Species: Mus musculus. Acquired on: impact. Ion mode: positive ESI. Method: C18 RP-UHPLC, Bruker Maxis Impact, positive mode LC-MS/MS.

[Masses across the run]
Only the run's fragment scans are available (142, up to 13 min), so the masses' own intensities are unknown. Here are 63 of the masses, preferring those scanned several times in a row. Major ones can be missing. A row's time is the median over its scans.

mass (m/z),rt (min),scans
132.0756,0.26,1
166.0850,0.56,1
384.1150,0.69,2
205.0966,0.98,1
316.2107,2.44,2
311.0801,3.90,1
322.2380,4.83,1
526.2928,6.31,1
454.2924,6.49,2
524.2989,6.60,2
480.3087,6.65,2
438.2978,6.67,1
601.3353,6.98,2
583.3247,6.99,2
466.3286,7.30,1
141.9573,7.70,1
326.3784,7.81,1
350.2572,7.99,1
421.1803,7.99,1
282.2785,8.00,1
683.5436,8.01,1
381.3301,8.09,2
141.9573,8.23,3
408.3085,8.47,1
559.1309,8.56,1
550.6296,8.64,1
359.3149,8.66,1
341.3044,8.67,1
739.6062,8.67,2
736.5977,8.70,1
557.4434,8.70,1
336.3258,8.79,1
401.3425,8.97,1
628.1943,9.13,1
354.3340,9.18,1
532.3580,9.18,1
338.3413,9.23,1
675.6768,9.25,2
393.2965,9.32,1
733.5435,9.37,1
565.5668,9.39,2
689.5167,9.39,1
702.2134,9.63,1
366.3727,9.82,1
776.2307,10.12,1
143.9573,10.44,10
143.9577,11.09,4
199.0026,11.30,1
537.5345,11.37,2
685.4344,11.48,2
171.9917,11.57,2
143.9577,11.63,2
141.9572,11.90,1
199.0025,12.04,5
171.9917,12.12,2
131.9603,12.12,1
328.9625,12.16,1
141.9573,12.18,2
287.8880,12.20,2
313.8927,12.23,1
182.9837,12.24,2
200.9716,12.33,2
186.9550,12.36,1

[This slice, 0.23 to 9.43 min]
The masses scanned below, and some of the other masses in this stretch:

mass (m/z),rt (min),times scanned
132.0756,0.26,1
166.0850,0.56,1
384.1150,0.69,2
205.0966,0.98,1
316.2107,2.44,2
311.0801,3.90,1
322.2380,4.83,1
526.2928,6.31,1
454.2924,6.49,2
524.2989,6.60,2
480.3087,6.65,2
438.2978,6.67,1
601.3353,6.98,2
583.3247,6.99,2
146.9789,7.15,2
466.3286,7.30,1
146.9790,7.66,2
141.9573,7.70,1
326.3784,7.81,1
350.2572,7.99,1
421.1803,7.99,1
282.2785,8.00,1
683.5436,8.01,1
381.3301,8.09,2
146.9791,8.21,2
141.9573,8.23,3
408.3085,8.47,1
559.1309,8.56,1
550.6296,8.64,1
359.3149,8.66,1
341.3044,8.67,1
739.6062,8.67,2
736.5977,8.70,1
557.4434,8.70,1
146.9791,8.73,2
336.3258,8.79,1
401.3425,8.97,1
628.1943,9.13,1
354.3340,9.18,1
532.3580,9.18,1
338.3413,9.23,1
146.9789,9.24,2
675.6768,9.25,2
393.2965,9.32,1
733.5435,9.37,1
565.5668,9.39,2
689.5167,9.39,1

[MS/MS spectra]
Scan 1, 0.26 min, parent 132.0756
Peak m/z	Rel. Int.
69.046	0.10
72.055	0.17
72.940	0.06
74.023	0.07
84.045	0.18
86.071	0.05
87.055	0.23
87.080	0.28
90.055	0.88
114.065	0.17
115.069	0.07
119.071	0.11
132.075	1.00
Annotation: [M+H]+ of C4H9N3O2, probably Creatine, CN(CC(=O)O)C(=N)N. Likely class: Carboxylic acids and derivatives.
Chance of each structure for C4H9N3O2 [M+H]+: Creatine, CN(CC(=O)O)C(=N)N, p=0.81 | something else, p=0.19
Annotated peaks: 132.075 C4H10N3O2+ precursor | 114.065 C4H8N3O+ loss of H2O | 90.055 C3H8NO2+ loss of CH2N2 | 87.055 C3H7N2O+ loss of CH3NO | 86.071 C3H8N3+ loss of CH2O2 | 74.023 C2H4NO2+ loss of C2H6N2

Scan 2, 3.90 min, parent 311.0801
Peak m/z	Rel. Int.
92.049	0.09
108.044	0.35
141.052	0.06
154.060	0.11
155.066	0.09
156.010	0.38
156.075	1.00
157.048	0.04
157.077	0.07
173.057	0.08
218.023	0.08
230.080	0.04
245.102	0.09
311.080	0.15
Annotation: [M+H]+ of C12H14N4O4S, probably Sulfadimethoxine, COc1cc(NS(=O)(=O)c2ccc(N)cc2)nc(OC)n1.
Chance of each structure for C12H14N4O4S [M+H]+: Sulfadimethoxine, COc1cc(NS(=O)(=O)c2ccc(N)cc2)nc(OC)n1, p=0.79 | sulphamoprine, COc1cc(OC)nc(NS(=O)(=O)c2ccc(N)cc2)n1, p=0.09 | Sulfadoxine, COc1ncnc(NS(=O)(=O)c2ccc(N)cc2)c1OC, p=0.05 | something else, p=0.07
Annotated peaks: 311.080 C12H15N4O4S+ precursor | 245.102 C12H13N4O2+ loss of H2O2S | 156.075 C6H10N3O2+ (*Nc1cc(OC)nc(OC)n1) | 156.010 C6H6NO2S+ (*S(=O)(=O)c1ccc(N)cc1) | 154.060 C6H8N3O2+ (*Nc1cc(OC)nc(OC)n1) | 108.044 C6H6NO+ | 92.049 C6H6N+ (*c1ccc(N)cc1)

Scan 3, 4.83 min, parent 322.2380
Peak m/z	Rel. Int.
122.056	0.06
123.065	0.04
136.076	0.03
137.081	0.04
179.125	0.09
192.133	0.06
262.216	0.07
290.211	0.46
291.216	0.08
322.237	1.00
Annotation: [M+H]+ of C19H31NO3; a weak lead is methyl 12-(5-hydroxy-6-methyl-2-pyridinyl)dodecanoate, COC(=O)CCCCCCCCCCCc1ccc(O)c(C)n1 or something close to it.
Chance of each structure for C19H31NO3 [M+H]+: methyl 12-(5-hydroxy-6-methyl-2-pyridinyl)dodecanoate, COC(=O)CCCCCCCCCCCc1ccc(O)c(C)n1, p=0.27 | something else, p=0.73
Annotated peaks: 322.237 C19H32NO3+ precursor | 290.211 C18H28NO2+ loss of CH4O | 262.216 C17H28NO+ loss of C2H4O2 | 136.076 C8H10NO+ loss of C11H22O2

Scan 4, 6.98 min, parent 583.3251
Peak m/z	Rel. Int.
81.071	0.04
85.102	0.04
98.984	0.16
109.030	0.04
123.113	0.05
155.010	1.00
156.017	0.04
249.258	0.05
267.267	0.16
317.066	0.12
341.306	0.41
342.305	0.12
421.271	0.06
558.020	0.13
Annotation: Probably LPI 18:0, C27H53O12P, as [M+H-H2O]+.
Annotated peaks: 421.271 C21H42O6P+ loss of C6H10O5 | 267.267 C18H35O+ | 249.258 C18H33+ | 155.010 C3H8O5P+ | 98.984 H4O4P+ | 85.102 C6H13+

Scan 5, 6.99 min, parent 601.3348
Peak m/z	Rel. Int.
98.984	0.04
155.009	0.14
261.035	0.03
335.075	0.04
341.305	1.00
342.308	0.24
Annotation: Appears at about the same time as scan 4, and together they fit one molecule, C27H53O12P, as [M+H-H2O]+ there and [M+H]+ here. Probably LPI 18:0, C27H53O12P, as [M+H]+.
Annotated peaks: 341.305 C21H41O3+ | 155.009 C3H8O5P+ | 98.984 H4O4P+

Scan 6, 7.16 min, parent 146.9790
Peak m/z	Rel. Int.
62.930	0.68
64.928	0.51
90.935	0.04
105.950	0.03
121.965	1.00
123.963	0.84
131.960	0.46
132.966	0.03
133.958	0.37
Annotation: Reads as inorganic or metal-containing ion.

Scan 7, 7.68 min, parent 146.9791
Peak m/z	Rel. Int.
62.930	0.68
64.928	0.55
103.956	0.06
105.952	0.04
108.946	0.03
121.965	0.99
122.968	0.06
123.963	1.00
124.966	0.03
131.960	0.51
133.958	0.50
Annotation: Reads as inorganic or metal-containing ion.

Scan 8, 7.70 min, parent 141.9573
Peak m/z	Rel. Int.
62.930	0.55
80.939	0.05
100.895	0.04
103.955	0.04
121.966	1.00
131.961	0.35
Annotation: Reads as inorganic or metal-containing ion.

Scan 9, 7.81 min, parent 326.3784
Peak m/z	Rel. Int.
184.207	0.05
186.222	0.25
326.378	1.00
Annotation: [M]+ of C22H48N; a weak lead is Didecyl-dimethylammonium, CCCCCCCCCC[N+](C)(C)CCCCCCCCCC or something close to it. Likely class: Organonitrogen compounds. This scan alone may not settle the call.
Annotated peaks: 326.378 C22H48N+ precursor | 186.222 C12H28N+ loss of C10H20

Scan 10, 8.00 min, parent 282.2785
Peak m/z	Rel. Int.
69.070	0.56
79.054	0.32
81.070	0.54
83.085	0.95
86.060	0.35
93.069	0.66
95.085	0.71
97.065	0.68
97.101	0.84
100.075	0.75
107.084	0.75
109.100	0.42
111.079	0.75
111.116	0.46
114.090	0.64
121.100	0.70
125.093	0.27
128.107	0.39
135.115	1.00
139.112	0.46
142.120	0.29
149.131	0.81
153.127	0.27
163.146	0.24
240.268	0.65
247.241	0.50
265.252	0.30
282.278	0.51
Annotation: A weak lead: FA 18:1 amide, C18H35NO, [M+H]+.
Annotated peaks: 282.278 C18H36NO+ precursor | 265.252 C18H33O+ loss of NH3 | 247.241 C18H31+ loss of H2O + NH3 | 240.268 C16H34N+ loss of C2H2O | 153.127 C10H17O+ loss of C8H19N | 149.131 C11H17+ | 139.112 C9H15O+ loss of C9H21N | 135.115 C10H15+ | 128.107 C7H14NO+ loss of C11H22 | 121.100 C9H13+ | 114.090 C6H12NO+ loss of C12H24 | 111.116 C8H15+ loss of C10H21NO | 111.079 C7H11O+ loss of C11H25N | 109.100 C8H13+ loss of C10H23NO | 107.084 C8H11+ | 100.075 C5H10NO+ loss of C13H26 | 97.101 C7H13+ loss of C11H23NO | 97.065 C6H9O+ loss of C12H27N | 95.085 C7H11+ loss of C11H25NO | 93.069 C7H9+ | 86.060 C4H8NO+ loss of C14H28 | 83.085 C6H11+ loss of C12H25NO | 81.070 C6H9+ | 79.054 C6H7+ | 69.070 C5H9+

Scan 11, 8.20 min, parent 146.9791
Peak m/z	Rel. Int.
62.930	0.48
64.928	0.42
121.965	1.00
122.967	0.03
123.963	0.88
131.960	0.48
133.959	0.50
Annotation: Reads as inorganic or metal-containing ion.

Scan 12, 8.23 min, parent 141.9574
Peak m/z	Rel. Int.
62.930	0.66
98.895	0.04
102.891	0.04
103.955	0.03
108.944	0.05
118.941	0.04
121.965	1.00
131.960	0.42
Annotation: Reads as inorganic or metal-containing ion.

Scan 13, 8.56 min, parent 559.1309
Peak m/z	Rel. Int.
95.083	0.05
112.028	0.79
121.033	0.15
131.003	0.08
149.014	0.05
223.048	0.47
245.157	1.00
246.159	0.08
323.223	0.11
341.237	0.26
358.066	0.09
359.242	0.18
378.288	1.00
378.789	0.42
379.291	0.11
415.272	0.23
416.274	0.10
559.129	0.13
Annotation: Reads as siloxane background ion. This scan alone may not settle the call.

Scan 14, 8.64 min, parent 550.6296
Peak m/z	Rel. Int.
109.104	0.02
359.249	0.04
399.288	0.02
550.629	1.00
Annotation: Ion formula probably C38H80N+.

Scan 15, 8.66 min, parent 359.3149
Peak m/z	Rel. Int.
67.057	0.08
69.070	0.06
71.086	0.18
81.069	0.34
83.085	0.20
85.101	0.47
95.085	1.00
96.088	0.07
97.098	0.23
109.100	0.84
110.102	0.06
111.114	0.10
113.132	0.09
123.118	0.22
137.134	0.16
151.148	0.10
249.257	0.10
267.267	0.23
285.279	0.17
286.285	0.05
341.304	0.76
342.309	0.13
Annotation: Level 3: C21H42O4 | [M+H]+ | MG 18:0 or isomer.
Annotated peaks: 341.304 C21H41O3+ loss of H2O | 285.279 C18H37O2+ loss of C3H6O2 | 267.267 C18H35O+ loss of C3H8O3 | 249.257 C18H33+ | 151.148 C11H19+ | 109.100 C8H13+ | 95.085 C7H11+ | 85.101 C6H13+ | 83.085 C6H11+ | 81.069 C6H9+ | 69.070 C5H9+

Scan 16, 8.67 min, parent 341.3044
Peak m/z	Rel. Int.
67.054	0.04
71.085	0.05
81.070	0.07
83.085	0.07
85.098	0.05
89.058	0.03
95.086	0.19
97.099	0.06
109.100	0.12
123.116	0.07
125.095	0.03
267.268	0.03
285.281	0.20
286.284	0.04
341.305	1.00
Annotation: Appears at about the same time as scan 15, and together they fit one molecule, C21H42O4, as [M+H]+ there and [M+H-H2O]+ here. So this ion is probably C21H41O3+.
Annotated peaks: 341.305 C21H41O3+ precursor | 267.268 C18H35O+ loss of C3H6O2 | 125.095 C8H13O+ | 123.116 C9H15+ | 109.100 C8H13+ | 95.086 C7H11+ | 83.085 C6H11+ | 81.070 C6H9+ | 71.085 C5H11+ | 67.054 C5H7+

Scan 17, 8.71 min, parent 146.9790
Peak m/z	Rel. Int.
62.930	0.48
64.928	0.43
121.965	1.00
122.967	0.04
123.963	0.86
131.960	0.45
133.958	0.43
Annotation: Reads as inorganic or metal-containing ion.

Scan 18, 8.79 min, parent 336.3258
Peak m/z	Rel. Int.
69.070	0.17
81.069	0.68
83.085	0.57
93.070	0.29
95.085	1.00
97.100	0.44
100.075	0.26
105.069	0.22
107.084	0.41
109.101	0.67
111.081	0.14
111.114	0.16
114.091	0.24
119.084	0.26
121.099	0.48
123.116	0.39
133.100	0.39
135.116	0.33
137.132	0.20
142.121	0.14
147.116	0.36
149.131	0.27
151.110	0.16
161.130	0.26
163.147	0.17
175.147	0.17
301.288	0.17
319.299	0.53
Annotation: The ion is C22H42NO+.
Annotated peaks: 319.299 C22H39O+ loss of NH3 | 301.288 C22H37+ loss of H2O + NH3 | 175.147 C13H19+ | 163.147 C12H19+ loss of C10H23NO | 151.110 C10H15O+ loss of C12H27N | 149.131 C11H17+ loss of C11H25NO | 147.116 C11H15+ | 142.121 C8H16NO+ loss of C14H26 | 137.132 C10H17+ loss of C12H25NO | 135.116 C10H15+ | 133.100 C10H13+ | 123.116 C9H15+ | 119.084 C9H11+ | 114.091 C6H12NO+ | 109.101 C8H13+ | 107.084 C8H11+ | 105.069 C8H9+ | 100.075 C5H10NO+ | 97.100 C7H13+ | 95.085 C7H11+ | 93.070 C7H9+ | 83.085 C6H11+ | 81.069 C6H9+ | 69.070 C5H9+

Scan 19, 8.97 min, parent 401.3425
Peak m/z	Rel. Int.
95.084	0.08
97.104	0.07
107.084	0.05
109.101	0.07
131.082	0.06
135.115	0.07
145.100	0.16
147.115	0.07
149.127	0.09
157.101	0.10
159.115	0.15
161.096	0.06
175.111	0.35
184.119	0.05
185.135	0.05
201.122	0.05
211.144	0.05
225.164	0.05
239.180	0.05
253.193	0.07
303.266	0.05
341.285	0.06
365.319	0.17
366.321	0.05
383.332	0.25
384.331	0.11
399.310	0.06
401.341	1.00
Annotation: Ion C27H45O2+, likely [M+H]+ of C27H44O2; structure open.

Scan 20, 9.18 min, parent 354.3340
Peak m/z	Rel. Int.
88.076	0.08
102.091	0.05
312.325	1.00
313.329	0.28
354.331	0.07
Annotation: Ion C22H44NO2+, likely [M+H]+ of C22H43NO2; structure open.
Annotated peaks: 354.331 C22H44NO2+ precursor | 312.325 C20H42NO+ loss of C2H2O | 102.091 C5H12NO+ | 88.076 C4H10NO+

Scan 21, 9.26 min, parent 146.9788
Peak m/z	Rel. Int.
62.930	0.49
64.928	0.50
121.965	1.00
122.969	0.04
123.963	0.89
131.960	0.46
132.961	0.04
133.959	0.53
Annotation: Reads as inorganic or metal-containing ion.

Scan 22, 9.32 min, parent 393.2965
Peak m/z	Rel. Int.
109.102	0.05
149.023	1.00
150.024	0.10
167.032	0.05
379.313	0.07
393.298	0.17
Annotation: Ion C22H42NaO4+, likely [M+Na]+ of C22H42O4; structure open.

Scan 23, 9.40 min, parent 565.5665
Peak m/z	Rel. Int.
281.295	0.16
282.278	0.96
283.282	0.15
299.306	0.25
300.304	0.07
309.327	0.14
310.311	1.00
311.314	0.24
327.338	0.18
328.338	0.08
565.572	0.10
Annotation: Likely N-[2-(hexadecanoylamino)ethyl]octadecanamide, CCCCCCCCCCCCCCCCCC(=O)NCCNC(=O)CCCCCCCCCCCCCCC or a close isomer (C36H72N2O2, [M+H]+).
Annotated peaks: 310.311 C20H40NO+ | 309.327 C20H41N2+ | 299.306 C18H39N2O+ | 282.278 C18H36NO+ | 281.295 C18H37N2+

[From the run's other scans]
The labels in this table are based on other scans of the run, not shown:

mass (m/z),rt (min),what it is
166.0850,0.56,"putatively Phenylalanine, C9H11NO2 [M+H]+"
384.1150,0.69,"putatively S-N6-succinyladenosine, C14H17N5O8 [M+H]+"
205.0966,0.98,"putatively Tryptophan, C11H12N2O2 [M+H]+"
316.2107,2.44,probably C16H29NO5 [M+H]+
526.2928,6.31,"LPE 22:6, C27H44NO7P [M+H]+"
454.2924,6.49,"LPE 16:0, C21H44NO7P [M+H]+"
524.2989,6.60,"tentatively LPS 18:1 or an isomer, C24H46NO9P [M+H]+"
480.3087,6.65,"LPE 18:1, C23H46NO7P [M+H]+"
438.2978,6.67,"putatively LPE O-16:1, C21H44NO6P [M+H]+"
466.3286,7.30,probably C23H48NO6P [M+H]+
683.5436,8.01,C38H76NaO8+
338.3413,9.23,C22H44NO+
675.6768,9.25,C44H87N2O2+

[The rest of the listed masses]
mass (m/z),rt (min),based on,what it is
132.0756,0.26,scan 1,"likely Creatine, C4H9N3O2 [M+H]+"
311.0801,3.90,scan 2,"likely Sulfadimethoxine, C12H14N4O4S [M+H]+, often an added standard"
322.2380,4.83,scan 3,"tentatively methyl 12-(5-hydroxy-6-methyl-2-pyridinyl)dodecanoate or an isomer, C19H31NO3 [M+H]+"
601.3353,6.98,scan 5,"likely LPI 18:0, C27H53O12P [M+H]+"
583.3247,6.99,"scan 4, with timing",probably [M+H-H2O]+ of the molecule that gives 601.3353 (likely LPI 18:0)
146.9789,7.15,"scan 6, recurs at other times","probably an inorganic or metal-containing ion (perhaps background, or a peak's tail)"
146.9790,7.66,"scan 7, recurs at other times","probably an inorganic or metal-containing ion (perhaps background, or a peak's tail)"
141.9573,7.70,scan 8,probably an inorganic or metal-containing ion
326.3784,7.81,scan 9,"tentatively Didecyl-dimethylammonium or an isomer, C22H48N [M]+, usually a lab contaminant"
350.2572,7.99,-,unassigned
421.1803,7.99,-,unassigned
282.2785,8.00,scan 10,"tentatively FA 18:1 amide, C18H35NO [M+H]+, usually a lab contaminant"
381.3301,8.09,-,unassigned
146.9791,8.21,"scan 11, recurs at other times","probably an inorganic or metal-containing ion (perhaps background, or a peak's tail)"
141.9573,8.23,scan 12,probably an inorganic or metal-containing ion
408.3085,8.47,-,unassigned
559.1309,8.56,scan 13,probably a siloxane background ion
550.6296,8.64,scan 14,tentatively C38H80N+
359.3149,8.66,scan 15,"tentatively MG 18:0 or an isomer, C21H42O4 [M+H]+"
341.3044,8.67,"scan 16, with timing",probably [M+H-H2O]+ of the molecule that gives 359.3149 (tentatively MG 18:0 or an isomer)
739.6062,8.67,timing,probably [2M+Na]+ of the molecule that gives 359.3149 (tentatively MG 18:0 or an isomer)
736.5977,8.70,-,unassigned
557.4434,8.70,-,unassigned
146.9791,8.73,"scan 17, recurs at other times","probably an inorganic or metal-containing ion (perhaps background, or a peak's tail)"
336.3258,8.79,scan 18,C22H42NO+
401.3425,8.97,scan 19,probably C27H44O2 [M+H]+
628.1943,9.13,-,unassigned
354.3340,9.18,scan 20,probably C22H43NO2 [M+H]+
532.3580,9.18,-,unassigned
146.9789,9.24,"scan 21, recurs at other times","probably an inorganic or metal-containing ion (perhaps background, or a peak's tail)"
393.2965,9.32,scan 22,probably C22H42O4 [M+Na]+
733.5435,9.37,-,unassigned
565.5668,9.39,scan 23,"likely N-[2-(hexadecanoylamino)ethyl]octadecanamide or an isomer, C36H72N2O2 [M+H]+, usually a lab contaminant"
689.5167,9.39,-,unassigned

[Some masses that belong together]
- At 6.98 min, 2 masses probably come from one molecule, likely LPI 18:0 (C27H53O12P): 601.3353 [M+H]+ and 583.3247 [M+H-H2O]+.
- At 8.66 min, 3 masses probably come from one molecule, tentatively MG 18:0 or an isomer (C21H42O4): 359.3149 [M+H]+, 341.3044 [M+H-H2O]+ and 739.6062 [2M+Na]+.